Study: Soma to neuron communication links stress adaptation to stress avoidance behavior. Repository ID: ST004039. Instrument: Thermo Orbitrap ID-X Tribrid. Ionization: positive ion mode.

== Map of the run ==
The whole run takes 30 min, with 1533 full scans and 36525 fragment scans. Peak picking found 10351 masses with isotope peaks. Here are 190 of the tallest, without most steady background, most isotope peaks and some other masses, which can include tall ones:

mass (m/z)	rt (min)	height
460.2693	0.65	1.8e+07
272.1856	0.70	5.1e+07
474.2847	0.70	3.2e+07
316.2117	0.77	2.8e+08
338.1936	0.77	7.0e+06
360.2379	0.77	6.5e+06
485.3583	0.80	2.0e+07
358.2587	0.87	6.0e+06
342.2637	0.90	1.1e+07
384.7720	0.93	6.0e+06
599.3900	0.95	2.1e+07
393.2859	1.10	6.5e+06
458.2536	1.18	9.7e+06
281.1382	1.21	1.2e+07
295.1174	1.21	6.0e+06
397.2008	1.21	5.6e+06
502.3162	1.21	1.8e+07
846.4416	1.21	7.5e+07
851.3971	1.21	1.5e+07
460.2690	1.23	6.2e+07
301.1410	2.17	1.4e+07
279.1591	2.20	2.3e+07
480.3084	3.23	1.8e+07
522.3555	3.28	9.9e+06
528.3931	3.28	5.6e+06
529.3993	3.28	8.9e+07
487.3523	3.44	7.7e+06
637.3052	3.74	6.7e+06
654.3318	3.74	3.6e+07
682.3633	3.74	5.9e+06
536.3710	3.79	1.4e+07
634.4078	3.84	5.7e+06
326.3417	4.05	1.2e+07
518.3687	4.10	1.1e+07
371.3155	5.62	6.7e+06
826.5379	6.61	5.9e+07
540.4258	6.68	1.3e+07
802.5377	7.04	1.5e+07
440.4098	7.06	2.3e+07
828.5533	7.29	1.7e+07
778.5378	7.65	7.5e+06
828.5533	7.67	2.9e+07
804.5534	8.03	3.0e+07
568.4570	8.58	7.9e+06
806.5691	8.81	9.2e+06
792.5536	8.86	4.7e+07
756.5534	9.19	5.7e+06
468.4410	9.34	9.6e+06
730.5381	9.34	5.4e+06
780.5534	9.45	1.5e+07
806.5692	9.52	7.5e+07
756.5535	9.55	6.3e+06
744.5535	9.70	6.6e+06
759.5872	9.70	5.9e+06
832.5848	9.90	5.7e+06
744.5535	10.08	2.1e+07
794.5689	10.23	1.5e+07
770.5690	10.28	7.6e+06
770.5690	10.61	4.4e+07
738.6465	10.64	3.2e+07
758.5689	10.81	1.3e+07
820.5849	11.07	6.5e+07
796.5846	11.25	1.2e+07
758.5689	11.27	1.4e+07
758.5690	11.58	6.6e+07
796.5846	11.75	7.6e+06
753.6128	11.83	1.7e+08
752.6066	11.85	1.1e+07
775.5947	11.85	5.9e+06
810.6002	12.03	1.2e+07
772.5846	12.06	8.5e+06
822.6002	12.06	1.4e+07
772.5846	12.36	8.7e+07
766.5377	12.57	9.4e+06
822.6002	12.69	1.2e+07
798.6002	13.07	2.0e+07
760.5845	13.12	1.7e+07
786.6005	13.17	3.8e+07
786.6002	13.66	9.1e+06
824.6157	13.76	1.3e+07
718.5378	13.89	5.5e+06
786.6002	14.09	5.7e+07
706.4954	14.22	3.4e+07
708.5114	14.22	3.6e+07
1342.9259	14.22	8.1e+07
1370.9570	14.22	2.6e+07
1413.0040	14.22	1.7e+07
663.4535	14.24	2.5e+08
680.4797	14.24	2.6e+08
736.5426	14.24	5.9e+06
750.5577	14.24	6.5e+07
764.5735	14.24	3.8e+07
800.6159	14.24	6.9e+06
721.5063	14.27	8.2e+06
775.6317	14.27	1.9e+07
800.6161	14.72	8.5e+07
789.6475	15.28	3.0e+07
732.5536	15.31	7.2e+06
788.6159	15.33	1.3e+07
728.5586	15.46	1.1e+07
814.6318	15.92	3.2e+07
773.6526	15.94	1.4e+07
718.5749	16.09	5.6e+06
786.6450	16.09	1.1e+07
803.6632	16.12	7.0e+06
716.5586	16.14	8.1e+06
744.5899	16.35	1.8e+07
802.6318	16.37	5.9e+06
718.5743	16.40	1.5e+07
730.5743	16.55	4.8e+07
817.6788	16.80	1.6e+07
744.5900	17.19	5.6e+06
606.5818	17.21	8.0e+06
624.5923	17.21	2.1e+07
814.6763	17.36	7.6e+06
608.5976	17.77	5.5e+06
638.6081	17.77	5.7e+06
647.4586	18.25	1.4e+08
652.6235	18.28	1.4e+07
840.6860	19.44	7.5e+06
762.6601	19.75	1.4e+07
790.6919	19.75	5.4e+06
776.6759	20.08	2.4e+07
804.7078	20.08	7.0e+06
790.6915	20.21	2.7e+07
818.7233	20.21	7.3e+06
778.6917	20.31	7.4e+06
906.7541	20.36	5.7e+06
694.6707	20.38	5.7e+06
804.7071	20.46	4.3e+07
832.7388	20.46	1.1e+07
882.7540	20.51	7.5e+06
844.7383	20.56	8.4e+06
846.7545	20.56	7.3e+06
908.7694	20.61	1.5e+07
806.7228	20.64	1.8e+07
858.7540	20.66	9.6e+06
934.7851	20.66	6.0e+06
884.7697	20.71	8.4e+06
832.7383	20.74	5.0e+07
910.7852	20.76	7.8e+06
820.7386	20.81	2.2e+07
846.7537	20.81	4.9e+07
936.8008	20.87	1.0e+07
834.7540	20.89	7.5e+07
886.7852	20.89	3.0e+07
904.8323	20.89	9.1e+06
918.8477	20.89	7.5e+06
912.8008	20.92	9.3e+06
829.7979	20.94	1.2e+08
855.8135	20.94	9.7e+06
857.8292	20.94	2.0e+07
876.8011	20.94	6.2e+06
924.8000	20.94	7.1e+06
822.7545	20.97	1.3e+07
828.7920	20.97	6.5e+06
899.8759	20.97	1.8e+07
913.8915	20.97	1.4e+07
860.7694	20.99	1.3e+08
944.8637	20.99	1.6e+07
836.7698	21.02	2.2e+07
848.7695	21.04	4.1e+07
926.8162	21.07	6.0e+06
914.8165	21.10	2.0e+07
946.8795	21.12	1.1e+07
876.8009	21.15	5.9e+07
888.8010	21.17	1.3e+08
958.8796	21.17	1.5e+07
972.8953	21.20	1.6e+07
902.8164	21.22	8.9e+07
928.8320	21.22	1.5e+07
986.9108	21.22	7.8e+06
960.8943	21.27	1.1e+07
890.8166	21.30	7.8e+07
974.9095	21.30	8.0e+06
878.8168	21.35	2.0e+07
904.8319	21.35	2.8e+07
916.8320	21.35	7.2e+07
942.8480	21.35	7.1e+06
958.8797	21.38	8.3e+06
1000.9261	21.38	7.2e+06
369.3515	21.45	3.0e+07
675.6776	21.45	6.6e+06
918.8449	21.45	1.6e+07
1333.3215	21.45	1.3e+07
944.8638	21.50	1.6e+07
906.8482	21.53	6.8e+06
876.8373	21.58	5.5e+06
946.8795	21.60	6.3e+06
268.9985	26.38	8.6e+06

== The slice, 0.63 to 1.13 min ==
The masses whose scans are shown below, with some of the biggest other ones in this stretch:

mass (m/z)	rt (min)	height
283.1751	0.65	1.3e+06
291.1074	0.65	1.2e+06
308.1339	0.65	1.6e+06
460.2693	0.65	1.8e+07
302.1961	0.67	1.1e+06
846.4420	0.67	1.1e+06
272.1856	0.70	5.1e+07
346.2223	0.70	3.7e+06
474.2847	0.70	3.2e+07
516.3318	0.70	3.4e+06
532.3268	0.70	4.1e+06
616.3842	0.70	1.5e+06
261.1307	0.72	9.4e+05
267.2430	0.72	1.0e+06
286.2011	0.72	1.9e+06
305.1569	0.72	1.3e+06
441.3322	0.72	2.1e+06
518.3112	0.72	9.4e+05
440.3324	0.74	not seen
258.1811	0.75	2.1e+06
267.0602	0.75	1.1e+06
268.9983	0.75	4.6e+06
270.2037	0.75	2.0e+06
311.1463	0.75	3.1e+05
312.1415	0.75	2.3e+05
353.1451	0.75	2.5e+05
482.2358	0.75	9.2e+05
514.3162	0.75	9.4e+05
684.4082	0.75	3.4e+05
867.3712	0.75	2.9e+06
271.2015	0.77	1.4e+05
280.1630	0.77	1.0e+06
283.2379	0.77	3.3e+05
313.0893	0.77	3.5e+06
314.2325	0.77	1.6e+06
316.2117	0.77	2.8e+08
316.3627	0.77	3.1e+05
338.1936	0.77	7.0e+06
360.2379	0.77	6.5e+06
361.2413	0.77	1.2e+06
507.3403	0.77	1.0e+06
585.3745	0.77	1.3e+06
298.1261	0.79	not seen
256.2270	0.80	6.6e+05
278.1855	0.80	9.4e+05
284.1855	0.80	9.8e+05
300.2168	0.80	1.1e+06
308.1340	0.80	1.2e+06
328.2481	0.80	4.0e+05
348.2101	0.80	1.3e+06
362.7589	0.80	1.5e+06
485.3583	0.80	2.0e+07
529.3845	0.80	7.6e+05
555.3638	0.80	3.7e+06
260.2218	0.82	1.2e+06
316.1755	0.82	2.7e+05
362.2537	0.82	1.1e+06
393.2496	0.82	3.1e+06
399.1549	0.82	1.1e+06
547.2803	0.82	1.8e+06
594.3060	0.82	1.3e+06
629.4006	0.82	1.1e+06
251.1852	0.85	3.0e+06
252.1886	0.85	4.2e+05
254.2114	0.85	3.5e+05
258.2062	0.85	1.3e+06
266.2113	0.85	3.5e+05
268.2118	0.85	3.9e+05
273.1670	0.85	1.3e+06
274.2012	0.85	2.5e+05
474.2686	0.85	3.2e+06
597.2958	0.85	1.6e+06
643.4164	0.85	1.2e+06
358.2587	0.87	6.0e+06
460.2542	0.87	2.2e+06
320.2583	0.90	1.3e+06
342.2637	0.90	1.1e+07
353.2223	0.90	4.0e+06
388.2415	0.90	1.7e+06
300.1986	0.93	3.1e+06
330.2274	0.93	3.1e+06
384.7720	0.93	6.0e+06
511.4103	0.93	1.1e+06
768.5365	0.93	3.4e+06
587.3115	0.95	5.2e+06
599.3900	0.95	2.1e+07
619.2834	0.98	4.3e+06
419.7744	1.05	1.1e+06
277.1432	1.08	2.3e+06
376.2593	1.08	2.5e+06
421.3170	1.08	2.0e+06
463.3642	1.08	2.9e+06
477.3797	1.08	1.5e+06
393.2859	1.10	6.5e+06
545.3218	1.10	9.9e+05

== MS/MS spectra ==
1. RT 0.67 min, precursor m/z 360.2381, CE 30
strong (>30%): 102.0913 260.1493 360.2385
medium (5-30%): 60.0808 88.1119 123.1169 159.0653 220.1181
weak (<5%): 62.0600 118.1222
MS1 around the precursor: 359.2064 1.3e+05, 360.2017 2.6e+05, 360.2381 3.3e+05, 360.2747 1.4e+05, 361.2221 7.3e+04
Ion formula C18H34NO6+; adduct and structure open. (p = 0.98)

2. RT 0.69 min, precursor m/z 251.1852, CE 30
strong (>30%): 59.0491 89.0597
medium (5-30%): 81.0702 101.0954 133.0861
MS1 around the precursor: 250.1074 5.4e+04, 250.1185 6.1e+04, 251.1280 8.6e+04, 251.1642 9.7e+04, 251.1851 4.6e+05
Fragment formulas: 133.0861 C6H13O3+, 101.0954 C6H13O+, 89.0597 C4H9O2+, 59.0491 C3H7O+. Likely formula C12H26O5 ([M+H]+, ion C12H27O5+). (p = 0.99). Likely class: Organooxygen compounds.
Chance of each structure for C12H26O5 [M+H]+:
Tetraethyleneglycol monobutyl ether, CCCCOCCOCCOCCOCCO (0.06)
2-[2-[2-(1-propoxypropan-2-yloxy)ethoxy]ethoxy]ethanol, CCCOCC(C)OCCOCCOCCO (0.06)
CCCOCCCOCCOCCOCCO (in silico) (0.04)
other (0.84)

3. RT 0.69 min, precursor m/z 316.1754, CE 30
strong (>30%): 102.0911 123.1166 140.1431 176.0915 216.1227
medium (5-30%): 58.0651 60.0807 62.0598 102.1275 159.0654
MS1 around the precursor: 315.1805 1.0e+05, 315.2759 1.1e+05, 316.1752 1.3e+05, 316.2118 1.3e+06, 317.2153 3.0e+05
Neutral losses: C6H8O6 to 140.1431. Assigned product ions: 216.1227 C10H18NO4+, 176.0915 C7H14NO4+, 140.1431 C9H18N+, 123.1166 C9H15+, 102.0911 C5H12NO+, 58.0651 C3H8N+. Best ion formula, uncertain: C15H26NO6+. (p = 0.85) The spectrum may be mixed.

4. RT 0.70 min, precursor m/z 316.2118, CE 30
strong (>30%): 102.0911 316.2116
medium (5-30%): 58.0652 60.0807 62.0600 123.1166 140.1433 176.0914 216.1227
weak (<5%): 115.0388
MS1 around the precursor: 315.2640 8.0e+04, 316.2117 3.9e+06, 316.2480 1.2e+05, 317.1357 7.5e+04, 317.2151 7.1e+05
Ion formula C16H30NO5+; adduct and structure open. (p = 1.00) Likely class: Fatty Acyls.

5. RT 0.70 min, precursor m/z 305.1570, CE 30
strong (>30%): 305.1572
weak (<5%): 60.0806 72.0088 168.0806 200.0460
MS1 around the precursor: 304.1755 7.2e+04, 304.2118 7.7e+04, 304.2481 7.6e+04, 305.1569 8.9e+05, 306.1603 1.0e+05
Ion formula C12H26NaO7+; adduct and structure open. Another ion of the same compound would help confirm this.

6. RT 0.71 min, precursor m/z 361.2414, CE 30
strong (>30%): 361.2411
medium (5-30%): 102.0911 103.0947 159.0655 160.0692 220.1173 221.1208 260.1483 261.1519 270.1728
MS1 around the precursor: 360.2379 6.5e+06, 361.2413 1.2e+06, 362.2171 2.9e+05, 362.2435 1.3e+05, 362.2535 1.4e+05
Ion formula C18H34NO6+; adduct and structure open. What was isolated is the M+1 isotope of that ion.

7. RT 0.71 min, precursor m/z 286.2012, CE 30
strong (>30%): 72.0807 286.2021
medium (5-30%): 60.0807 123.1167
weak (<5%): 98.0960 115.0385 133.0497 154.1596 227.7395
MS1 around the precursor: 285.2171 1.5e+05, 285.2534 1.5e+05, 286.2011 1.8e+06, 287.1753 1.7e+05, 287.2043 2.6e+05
Fragment formulas: 154.1596 C10H20N+, 133.0497 C5H9O4+, 123.1167 C9H15+, 98.0960 C6H12N+, 72.0807 C4H10N+, 60.0807 C3H10N+. Ion formula C15H28NO4+; adduct and structure open. (p = 1.00) Likely class: Fatty Acyls.

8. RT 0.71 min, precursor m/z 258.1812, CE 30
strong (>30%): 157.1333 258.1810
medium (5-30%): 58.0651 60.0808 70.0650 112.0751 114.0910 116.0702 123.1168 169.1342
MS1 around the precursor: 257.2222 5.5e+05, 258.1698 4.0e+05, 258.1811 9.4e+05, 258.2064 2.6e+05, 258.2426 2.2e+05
Assigned product ions: 157.1333 C8H17N2O+, 116.0702 C5H10NO2+, 114.0910 C6H12NO+, 112.0751 C6H10NO+. Best ion formula, uncertain: C12H24N3O3+. (p = 0.77) The spectrum may be mixed.

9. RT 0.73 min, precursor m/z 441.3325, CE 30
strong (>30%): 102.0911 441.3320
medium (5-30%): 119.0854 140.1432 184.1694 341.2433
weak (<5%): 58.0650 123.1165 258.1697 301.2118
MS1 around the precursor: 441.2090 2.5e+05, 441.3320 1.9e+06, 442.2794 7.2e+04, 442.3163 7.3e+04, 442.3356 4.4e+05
Assigned product ions: 140.1432 C9H18N+, 102.0911 C5H12NO+. Likely formula C24H44N2O5 ([M+H]+, ion C24H45N2O5+). (p = 0.99). Likely class: Piperidines.
Chance of each structure for C24H44N2O5 [M+H]+:
CC1(C)CC(OC(=O)CCC(=O)OC2CC(C)(C)N(CCO)C(C)(C)C2)CC(C)(C)N1 (in silico) (0.12)
other (0.88)

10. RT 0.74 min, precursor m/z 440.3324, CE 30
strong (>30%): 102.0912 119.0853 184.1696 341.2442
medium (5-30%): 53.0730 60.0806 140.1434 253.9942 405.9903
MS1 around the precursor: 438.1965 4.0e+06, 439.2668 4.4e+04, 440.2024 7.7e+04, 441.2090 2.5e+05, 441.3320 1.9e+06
By mass alone: 140.1434 C9H18N+, 119.0853 C9H11+, 102.0912 C5H12NO+, 60.0806 C3H10N+. Formula: undetermined. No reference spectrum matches.

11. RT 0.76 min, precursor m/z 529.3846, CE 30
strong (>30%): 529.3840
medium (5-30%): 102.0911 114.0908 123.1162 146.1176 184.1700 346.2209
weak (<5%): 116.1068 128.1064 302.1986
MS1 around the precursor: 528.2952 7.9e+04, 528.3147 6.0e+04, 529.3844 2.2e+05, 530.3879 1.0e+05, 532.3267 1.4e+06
Fragment formulas: 184.1700 C11H22NO+, 146.1176 C7H16NO2+, 114.0908 C6H12NO+, 102.0911 C5H12NO+. Ion formula C28H53N2O7+; adduct and structure open. (p = 0.97)

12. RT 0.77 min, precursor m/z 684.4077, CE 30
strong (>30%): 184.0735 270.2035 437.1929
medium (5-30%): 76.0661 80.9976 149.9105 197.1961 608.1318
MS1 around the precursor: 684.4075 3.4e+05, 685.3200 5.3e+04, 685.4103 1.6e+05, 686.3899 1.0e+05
Formula candidates: C37H59NNaO9+ 0.54. If right, neutral C37H59NO9, [M+Na]+. Assuming C37H59NNaO9+: assigned product ions: 437.1929 C24H30NaO6+, 270.2035 C13H29NNaO3+, 80.9976 C4HO2+. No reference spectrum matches.

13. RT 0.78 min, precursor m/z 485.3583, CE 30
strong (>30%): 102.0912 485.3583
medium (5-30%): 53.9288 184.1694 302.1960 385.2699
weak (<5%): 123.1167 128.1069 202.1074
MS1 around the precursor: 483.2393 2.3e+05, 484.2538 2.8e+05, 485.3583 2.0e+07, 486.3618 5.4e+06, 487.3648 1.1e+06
Fragments: 302.1960 C15H28NO5+, 184.1694 C11H22NO+, 102.0912 C5H12NO+. Ion formula C26H49N2O6+; adduct and structure open. (p = 1.00) Likely class: Piperidines.

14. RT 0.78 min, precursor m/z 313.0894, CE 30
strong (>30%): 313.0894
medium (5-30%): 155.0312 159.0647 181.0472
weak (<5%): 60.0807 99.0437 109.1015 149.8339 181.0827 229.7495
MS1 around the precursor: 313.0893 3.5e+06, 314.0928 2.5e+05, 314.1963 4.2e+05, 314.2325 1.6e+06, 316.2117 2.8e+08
Assigned product ions: 159.0647 C7H11O4+, 155.0312 C5H8NaO4+. Likely formula C12H18O8 ([M+Na]+, ion C12H18NaO8+). (p = 0.98).
Chance of each structure for C12H18O8 [M+Na]+:
COC(=O)CCC(=O)OCCOC(=O)CCC(=O)OC (0.17)
2-(2-acetyloxypropanoyloxy)ethyl 2-acetyloxypropanoate, CC(=O)OC(C)C(=O)OCCOC(=O)C(C)OC(C)=O (0.11)
2,3-diacetyloxypropyl 2-acetyloxypropanoate, CC(=O)OCC(COC(=O)C(C)OC(C)=O)OC(C)=O (0.10)
2-(3-acetyloxypropanoyloxy)ethyl 3-acetyloxypropanoate, CC(=O)OCCC(=O)OCCOC(=O)CCOC(C)=O (0.09)
other (0.53)

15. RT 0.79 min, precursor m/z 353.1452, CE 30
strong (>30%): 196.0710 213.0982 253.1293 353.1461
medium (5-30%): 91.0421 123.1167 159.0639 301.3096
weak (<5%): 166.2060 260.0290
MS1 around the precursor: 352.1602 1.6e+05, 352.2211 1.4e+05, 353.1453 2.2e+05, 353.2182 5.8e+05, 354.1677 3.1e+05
By mass alone: 123.1167 C9H15+. Formula candidates: C15H21N4O6+ 0.34. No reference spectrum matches. The spectrum may be mixed.

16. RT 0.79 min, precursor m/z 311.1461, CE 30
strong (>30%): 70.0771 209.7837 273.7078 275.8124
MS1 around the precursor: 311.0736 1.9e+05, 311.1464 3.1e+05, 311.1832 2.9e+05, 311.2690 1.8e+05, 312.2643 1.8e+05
Best ion formula, uncertain: C14H24NaO6+. Another ion of the same compound would help confirm this. The spectrum may be mixed.

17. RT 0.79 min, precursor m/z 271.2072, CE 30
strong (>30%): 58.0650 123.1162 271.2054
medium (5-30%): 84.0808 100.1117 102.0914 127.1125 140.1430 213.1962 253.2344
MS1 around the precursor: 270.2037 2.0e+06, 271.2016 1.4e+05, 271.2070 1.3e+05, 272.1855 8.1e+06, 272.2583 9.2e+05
By mass alone: 123.1162 C9H15+, 58.0650 C3H8N+. Formula: undetermined. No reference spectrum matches. The spectrum may be mixed.

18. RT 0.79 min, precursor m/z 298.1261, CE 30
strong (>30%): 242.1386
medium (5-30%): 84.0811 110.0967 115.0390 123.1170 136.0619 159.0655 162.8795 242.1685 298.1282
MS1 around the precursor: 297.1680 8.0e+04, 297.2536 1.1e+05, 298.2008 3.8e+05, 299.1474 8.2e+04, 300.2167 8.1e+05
By mass alone: 136.0619 C5H6N5+, 115.0390 C5H7O3+, 110.0967 C7H12N+, 84.0811 C5H10N+. Commonly read as 136.0619 (protonated adenine), though other structures fit. Formula candidates: C12H21NNaO6+ 0.20. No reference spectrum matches.

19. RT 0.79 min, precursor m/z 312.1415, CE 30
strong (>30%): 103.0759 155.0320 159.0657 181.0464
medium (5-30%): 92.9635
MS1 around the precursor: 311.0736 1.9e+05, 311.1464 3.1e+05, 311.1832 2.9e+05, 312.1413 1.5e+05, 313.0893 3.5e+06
Ion formula C13H23NNaO6+; adduct and structure open. Another ion of the same compound would help confirm this. (p = 0.90)

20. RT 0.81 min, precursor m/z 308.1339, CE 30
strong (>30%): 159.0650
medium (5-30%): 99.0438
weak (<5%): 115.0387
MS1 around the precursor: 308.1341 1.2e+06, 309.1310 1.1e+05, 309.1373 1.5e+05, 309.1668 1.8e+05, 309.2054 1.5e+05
Comes out with scan 14, and the two masses fit one molecule, C12H18O8, as [M+Na]+ there and [M+NH4]+ here. So this ion is probably C12H22NO8+.
Chance of each structure for C12H18O8 [M+NH4]+:
2,3-diacetyloxypropyl 2-acetyloxypropanoate, CC(=O)OCC(COC(=O)C(C)OC(C)=O)OC(C)=O (0.11)
2-(3-acetyloxypropanoyloxy)ethyl 3-acetyloxypropanoate, CC(=O)OCCC(=O)OCCOC(=O)CCOC(C)=O (0.08)
CC(=O)OCC(COC(C)=O)OC(=O)C(C)OC(C)=O (in silico) (0.03)
5-(1,3-diacetyloxypropan-2-yloxy)-5-oxopentanoic acid, CC(=O)OCC(COC(C)=O)OC(=O)CCCC(=O)O (0.03)
other (0.75)

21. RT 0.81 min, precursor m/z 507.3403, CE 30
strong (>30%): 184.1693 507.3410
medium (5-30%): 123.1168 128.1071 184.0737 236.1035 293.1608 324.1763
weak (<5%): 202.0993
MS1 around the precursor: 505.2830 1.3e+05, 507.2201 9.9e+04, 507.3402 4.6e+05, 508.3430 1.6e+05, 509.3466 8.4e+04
Likely formula C26H48N2O6 ([M+Na]+, ion C26H48N2NaO6+). Another ion of the same compound would help confirm this. (p = 0.92)

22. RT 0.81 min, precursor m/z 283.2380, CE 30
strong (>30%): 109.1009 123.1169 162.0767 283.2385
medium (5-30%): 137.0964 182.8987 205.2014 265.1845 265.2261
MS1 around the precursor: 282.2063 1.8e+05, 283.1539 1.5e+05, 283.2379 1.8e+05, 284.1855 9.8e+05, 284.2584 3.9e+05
Fragment formulas: 265.2261 C16H29N2O+, 137.0964 C9H13O+, 123.1169 C9H15+, 109.1009 C8H13+. Best ion formula, uncertain: C16H31N2O2+. (p = 0.64) The spectrum may be mixed.

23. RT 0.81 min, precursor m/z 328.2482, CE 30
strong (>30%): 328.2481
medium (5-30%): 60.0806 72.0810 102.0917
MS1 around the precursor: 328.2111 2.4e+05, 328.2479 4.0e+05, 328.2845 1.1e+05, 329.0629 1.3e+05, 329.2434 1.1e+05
Fragments: 72.0810 C4H10N+, 60.0806 C3H10N+. Ion formula C18H34NO4+; adduct and structure open. (p = 0.95)

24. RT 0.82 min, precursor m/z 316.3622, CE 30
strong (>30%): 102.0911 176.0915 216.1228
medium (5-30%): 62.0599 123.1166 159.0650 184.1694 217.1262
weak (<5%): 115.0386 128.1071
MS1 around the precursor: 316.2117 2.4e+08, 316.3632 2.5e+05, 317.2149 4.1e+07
By mass alone: 102.0911 C5H12NO+, 62.0599 C2H8NO+. Formula: undetermined. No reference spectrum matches. The spectrum may be mixed.

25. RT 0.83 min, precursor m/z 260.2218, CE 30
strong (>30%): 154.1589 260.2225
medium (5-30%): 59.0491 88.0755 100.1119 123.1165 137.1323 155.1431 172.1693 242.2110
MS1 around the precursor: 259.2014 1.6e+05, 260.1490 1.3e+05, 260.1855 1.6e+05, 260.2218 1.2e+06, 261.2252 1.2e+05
Fragment formulas: 154.1589 C10H20N+, 88.0755 C4H10NO+. Likely formula C14H29NO3 ([M+H]+, ion C14H30NO3+). (p = 0.73)

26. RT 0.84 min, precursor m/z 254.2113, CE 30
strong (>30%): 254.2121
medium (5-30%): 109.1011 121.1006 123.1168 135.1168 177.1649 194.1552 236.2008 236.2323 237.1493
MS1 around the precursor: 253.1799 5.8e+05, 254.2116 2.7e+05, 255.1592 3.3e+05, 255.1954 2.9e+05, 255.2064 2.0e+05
Fragments: 236.2008 C15H26NO+, 135.1168 C10H15+, 123.1168 C9H15+, 121.1006 C9H13+, 109.1011 C8H13+. Ion formula C15H28NO2+; adduct and structure open. (p = 0.97)

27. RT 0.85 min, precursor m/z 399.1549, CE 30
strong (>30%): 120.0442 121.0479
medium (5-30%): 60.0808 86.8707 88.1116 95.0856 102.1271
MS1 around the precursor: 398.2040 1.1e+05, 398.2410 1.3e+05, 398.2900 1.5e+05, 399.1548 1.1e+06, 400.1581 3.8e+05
[M+H]+ of C21H22N2O6; best candidate, uncertain: Nc1ccccc1C(=O)OCC1OC(n2ccc3ccccc32)C(O)C(O)C1O. This scan alone may not settle the call. (p = 0.60).
Chance of each structure for C21H22N2O6 [M+H]+:
Nc1ccccc1C(=O)OCC1OC(n2ccc3ccccc32)C(O)C(O)C1O (0.60)
other (0.40)

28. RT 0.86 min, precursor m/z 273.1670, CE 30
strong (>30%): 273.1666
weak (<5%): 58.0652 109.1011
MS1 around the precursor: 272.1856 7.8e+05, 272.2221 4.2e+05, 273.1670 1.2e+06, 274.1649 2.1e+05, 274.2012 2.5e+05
Comes out with scan 2, and together they fit one molecule, C12H26O5, as [M+H]+ there and [M+Na]+ here. The ion is then C12H26NaO5+.

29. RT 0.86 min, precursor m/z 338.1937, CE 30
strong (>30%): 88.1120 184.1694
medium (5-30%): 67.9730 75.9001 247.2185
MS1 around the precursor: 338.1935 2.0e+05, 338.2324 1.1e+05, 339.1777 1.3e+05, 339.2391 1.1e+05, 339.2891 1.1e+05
[M+Na]+ of C16H29NO5; a weak lead is COC(=O)CCC(=O)OCCN1C(C)(C)CC(O)CC1(C)C or something close to it. Another ion of the same compound would help confirm this. (p = 0.51)

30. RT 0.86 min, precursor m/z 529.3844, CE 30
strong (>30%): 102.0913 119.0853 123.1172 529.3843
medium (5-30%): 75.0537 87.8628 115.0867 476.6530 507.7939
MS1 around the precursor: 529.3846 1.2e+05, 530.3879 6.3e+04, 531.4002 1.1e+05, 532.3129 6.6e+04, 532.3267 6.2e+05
Ion formula C28H53N2O7+; adduct and structure open. This scan alone may not settle the call. (p = 0.95)

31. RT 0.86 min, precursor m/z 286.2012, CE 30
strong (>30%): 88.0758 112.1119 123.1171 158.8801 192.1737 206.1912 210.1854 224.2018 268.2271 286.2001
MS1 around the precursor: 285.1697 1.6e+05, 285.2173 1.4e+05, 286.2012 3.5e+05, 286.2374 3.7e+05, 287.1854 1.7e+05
Fragment formulas: 210.1854 C13H24NO+, 192.1737 C13H22N+. Best ion formula, uncertain: C15H28NO4+. (p = 0.54) The spectrum may be mixed.

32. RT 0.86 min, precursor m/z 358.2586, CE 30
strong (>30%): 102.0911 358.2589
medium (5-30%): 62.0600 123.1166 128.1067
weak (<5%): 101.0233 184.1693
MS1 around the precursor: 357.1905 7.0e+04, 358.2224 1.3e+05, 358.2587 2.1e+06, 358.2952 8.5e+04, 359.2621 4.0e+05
Fragments: 128.1067 C7H14NO+, 123.1166 C9H15+, 102.0911 C5H12NO+, 62.0600 C2H8NO+. Best ion formula, uncertain: C19H36NO5+. (p = 0.61)

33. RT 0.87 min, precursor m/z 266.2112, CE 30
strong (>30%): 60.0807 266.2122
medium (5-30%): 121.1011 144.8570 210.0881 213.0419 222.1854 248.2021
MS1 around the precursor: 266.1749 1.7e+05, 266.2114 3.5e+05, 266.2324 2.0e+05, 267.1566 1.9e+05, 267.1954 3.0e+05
Fragment formulas: 222.1854 C14H24NO+, 121.1011 C9H13+, 60.0807 C3H10N+. Ion formula C16H28NO2+; adduct and structure open. (p = 0.96)

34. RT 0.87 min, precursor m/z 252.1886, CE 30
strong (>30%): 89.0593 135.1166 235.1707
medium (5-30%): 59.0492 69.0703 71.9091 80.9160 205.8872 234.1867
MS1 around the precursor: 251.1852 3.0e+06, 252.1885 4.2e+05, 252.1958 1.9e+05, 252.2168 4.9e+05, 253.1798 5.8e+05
Formula: undetermined. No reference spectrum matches. The spectrum may be mixed.

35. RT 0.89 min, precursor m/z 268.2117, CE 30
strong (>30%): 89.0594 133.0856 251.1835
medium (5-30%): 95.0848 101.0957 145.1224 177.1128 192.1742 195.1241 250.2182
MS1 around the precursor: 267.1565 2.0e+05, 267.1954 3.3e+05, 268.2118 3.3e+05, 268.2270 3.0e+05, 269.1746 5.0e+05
This mass peaks at the same time as that of scan 2, and together they fit one molecule, C12H26O5, as [M+H]+ there and [M+NH4]+ here. Assigned product ions: 133.0856 C6H13O3+, 89.0594 C4H9O2+. [M+NH4]+ of C12H26O5, probably Tetraethyleneglycol monobutyl ether, CCCCOCCOCCOCCOCCO. (p = 0.89) Likely class: Organooxygen compounds. The spectrum may be mixed.
Chance of each structure for C12H26O5 [M+NH4]+:
Tetraethyleneglycol monobutyl ether, CCCCOCCOCCOCCOCCO (0.89)
other (0.11)

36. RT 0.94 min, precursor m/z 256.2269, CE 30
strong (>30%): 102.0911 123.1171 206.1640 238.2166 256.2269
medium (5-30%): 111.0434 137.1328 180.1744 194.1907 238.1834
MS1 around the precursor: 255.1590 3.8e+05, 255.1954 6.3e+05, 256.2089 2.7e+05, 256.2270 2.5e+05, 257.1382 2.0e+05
Peaks explained: 238.2166 C15H28NO+, 123.1171 C9H15+. Ion formula C15H30NO2+; adduct and structure open. (p = 0.99)

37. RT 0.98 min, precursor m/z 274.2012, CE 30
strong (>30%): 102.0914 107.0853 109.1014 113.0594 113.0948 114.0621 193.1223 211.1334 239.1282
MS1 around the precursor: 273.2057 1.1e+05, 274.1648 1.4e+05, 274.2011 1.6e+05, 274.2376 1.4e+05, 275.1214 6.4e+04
Fragment formulas: 211.1334 C12H19O3+, 193.1223 C12H17O2+, 113.0594 C6H9O2+, 109.1014 C8H13+, 107.0853 C8H11+, 102.0914 C5H12NO+. Best ion formula, uncertain: C14H28NO4+. (p = 0.76) The spectrum may be mixed.

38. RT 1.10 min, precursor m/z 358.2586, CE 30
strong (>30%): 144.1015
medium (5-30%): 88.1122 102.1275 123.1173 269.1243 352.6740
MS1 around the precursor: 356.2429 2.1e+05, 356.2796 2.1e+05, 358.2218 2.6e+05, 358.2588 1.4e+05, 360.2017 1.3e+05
Assigned ions: 144.1015 C7H14NO2+, 123.1173 C9H15+, 88.1122 C5H14N+. Best ion formula, uncertain: C19H36NO5+. (p = 0.66) The spectrum may be mixed.

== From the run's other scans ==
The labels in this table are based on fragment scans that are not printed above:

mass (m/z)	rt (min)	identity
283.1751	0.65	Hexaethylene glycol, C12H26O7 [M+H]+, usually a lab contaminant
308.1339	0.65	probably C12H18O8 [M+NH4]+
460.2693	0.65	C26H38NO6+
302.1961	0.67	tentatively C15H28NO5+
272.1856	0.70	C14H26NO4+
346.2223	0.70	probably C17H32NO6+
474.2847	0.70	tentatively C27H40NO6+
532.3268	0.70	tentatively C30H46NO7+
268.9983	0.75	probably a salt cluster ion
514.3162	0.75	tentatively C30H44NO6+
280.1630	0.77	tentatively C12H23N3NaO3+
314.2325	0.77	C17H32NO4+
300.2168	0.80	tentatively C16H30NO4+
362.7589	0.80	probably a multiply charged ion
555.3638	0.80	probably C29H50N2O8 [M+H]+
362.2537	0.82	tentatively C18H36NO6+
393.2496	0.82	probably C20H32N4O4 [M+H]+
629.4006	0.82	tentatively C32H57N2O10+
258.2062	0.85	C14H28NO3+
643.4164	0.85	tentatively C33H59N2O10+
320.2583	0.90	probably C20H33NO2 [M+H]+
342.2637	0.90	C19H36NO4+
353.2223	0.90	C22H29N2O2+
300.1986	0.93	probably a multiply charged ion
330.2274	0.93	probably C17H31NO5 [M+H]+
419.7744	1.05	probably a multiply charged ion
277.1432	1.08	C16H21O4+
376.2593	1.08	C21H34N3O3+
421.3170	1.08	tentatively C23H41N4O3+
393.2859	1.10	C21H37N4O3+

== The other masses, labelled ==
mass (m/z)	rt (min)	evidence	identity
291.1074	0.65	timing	probably [M+H]+ of the molecule that gives 308.1339 (C12H18O8)
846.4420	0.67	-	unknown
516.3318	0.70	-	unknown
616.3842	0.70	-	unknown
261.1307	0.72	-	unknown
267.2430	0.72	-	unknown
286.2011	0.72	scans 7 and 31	C15H28NO4+
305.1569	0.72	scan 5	probably C12H26NaO7+
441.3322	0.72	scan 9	probably C24H44N2O5 [M+H]+
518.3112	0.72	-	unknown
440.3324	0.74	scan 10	unknown
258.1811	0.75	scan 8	tentatively C12H24N3O3+ (the spectrum may be mixed)
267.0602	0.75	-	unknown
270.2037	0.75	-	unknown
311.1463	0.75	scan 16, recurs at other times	tentatively C14H24NaO6+ (the spectrum may be mixed) (perhaps background, or a peak's tail)
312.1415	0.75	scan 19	probably C13H23NNaO6+
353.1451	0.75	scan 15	unknown
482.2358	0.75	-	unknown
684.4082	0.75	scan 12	unknown
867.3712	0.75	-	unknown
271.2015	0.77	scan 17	unknown
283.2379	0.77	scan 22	tentatively C16H31N2O2+ (the spectrum may be mixed)
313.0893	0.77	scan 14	probably C12H18O8 [M+Na]+
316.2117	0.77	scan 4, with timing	probably [M+H]+ of the molecule that gives 338.1936 (tentatively COC(=O)CCC(=O)OCCN1C(C)(C)CC(O)CC1(C)C or an isomer), usually a lab contaminant
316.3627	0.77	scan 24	unknown
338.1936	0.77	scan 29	tentatively COC(=O)CCC(=O)OCCN1C(C)(C)CC(O)CC1(C)C or an isomer, C16H29NO5 [M+Na]+, usually a lab contaminant
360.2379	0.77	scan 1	C18H34NO6+
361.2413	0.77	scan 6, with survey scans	probably an isotope peak of 360.2379
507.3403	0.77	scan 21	probably C26H48N2O6 [M+Na]+
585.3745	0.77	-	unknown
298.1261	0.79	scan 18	unknown
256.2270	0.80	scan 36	C15H30NO2+
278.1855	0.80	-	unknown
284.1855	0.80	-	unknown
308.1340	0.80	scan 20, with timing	probably [M+NH4]+ of the molecule that gives 313.0893 (C12H18O8)
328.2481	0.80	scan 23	C18H34NO4+
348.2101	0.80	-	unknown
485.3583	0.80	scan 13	C26H49N2O6+
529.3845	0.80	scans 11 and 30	C28H53N2O7+
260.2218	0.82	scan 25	probably C14H29NO3 [M+H]+
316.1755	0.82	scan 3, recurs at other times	tentatively C15H26NO6+ (the spectrum may be mixed) (perhaps background, or a peak's tail)
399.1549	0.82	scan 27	tentatively Nc1ccccc1C(=O)OCC1OC(n2ccc3ccccc32)C(O)C(O)C1O, C21H22N2O6 [M+H]+
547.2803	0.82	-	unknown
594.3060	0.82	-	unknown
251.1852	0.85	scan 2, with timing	probably [M+H]+ of the molecule that gives 268.2118 (likely Tetraethyleneglycol monobutyl ether), usually a lab contaminant
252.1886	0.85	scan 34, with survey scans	probably an isotope peak of 251.1852
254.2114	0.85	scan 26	C15H28NO2+
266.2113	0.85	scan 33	C16H28NO2+
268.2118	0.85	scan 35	likely Tetraethyleneglycol monobutyl ether, C12H26O5 [M+NH4]+ (the spectrum may be mixed), usually a lab contaminant
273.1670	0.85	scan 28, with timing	probably [M+Na]+ of the molecule that gives 268.2118 (likely Tetraethyleneglycol monobutyl ether), usually a lab contaminant
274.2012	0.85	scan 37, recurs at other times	tentatively C14H28NO4+ (the spectrum may be mixed) (perhaps background, or a peak's tail)
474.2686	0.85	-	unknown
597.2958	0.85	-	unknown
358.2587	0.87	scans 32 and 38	tentatively C19H36NO5+
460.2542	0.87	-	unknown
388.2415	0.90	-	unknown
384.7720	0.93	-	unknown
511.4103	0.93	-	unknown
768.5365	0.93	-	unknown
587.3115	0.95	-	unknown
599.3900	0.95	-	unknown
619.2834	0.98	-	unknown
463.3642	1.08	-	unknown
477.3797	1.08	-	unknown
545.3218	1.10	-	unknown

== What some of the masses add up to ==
- At 0.65 min, 2 masses probably come from one molecule, C12H18O8: 308.1339 [M+NH4]+ and 291.1074 [M+H]+.
- At 0.77 min, 2 masses probably come from one molecule, tentatively COC(=O)CCC(=O)OCCN1C(C)(C)CC(O)CC1(C)C or an isomer (C16H29NO5), usually a lab contaminant: 338.1936 [M+Na]+ and 316.2117 [M+H]+.
- At 0.77 min, 2 masses probably come from one molecule, C12H18O8: 313.0893 [M+Na]+ and 308.1340 [M+NH4]+.
- At 0.85 min, 3 masses probably come from one molecule, likely Tetraethyleneglycol monobutyl ether (C12H26O5), usually a lab contaminant: 268.2118 [M+NH4]+, 251.1852 [M+H]+ and 273.1670 [M+Na]+.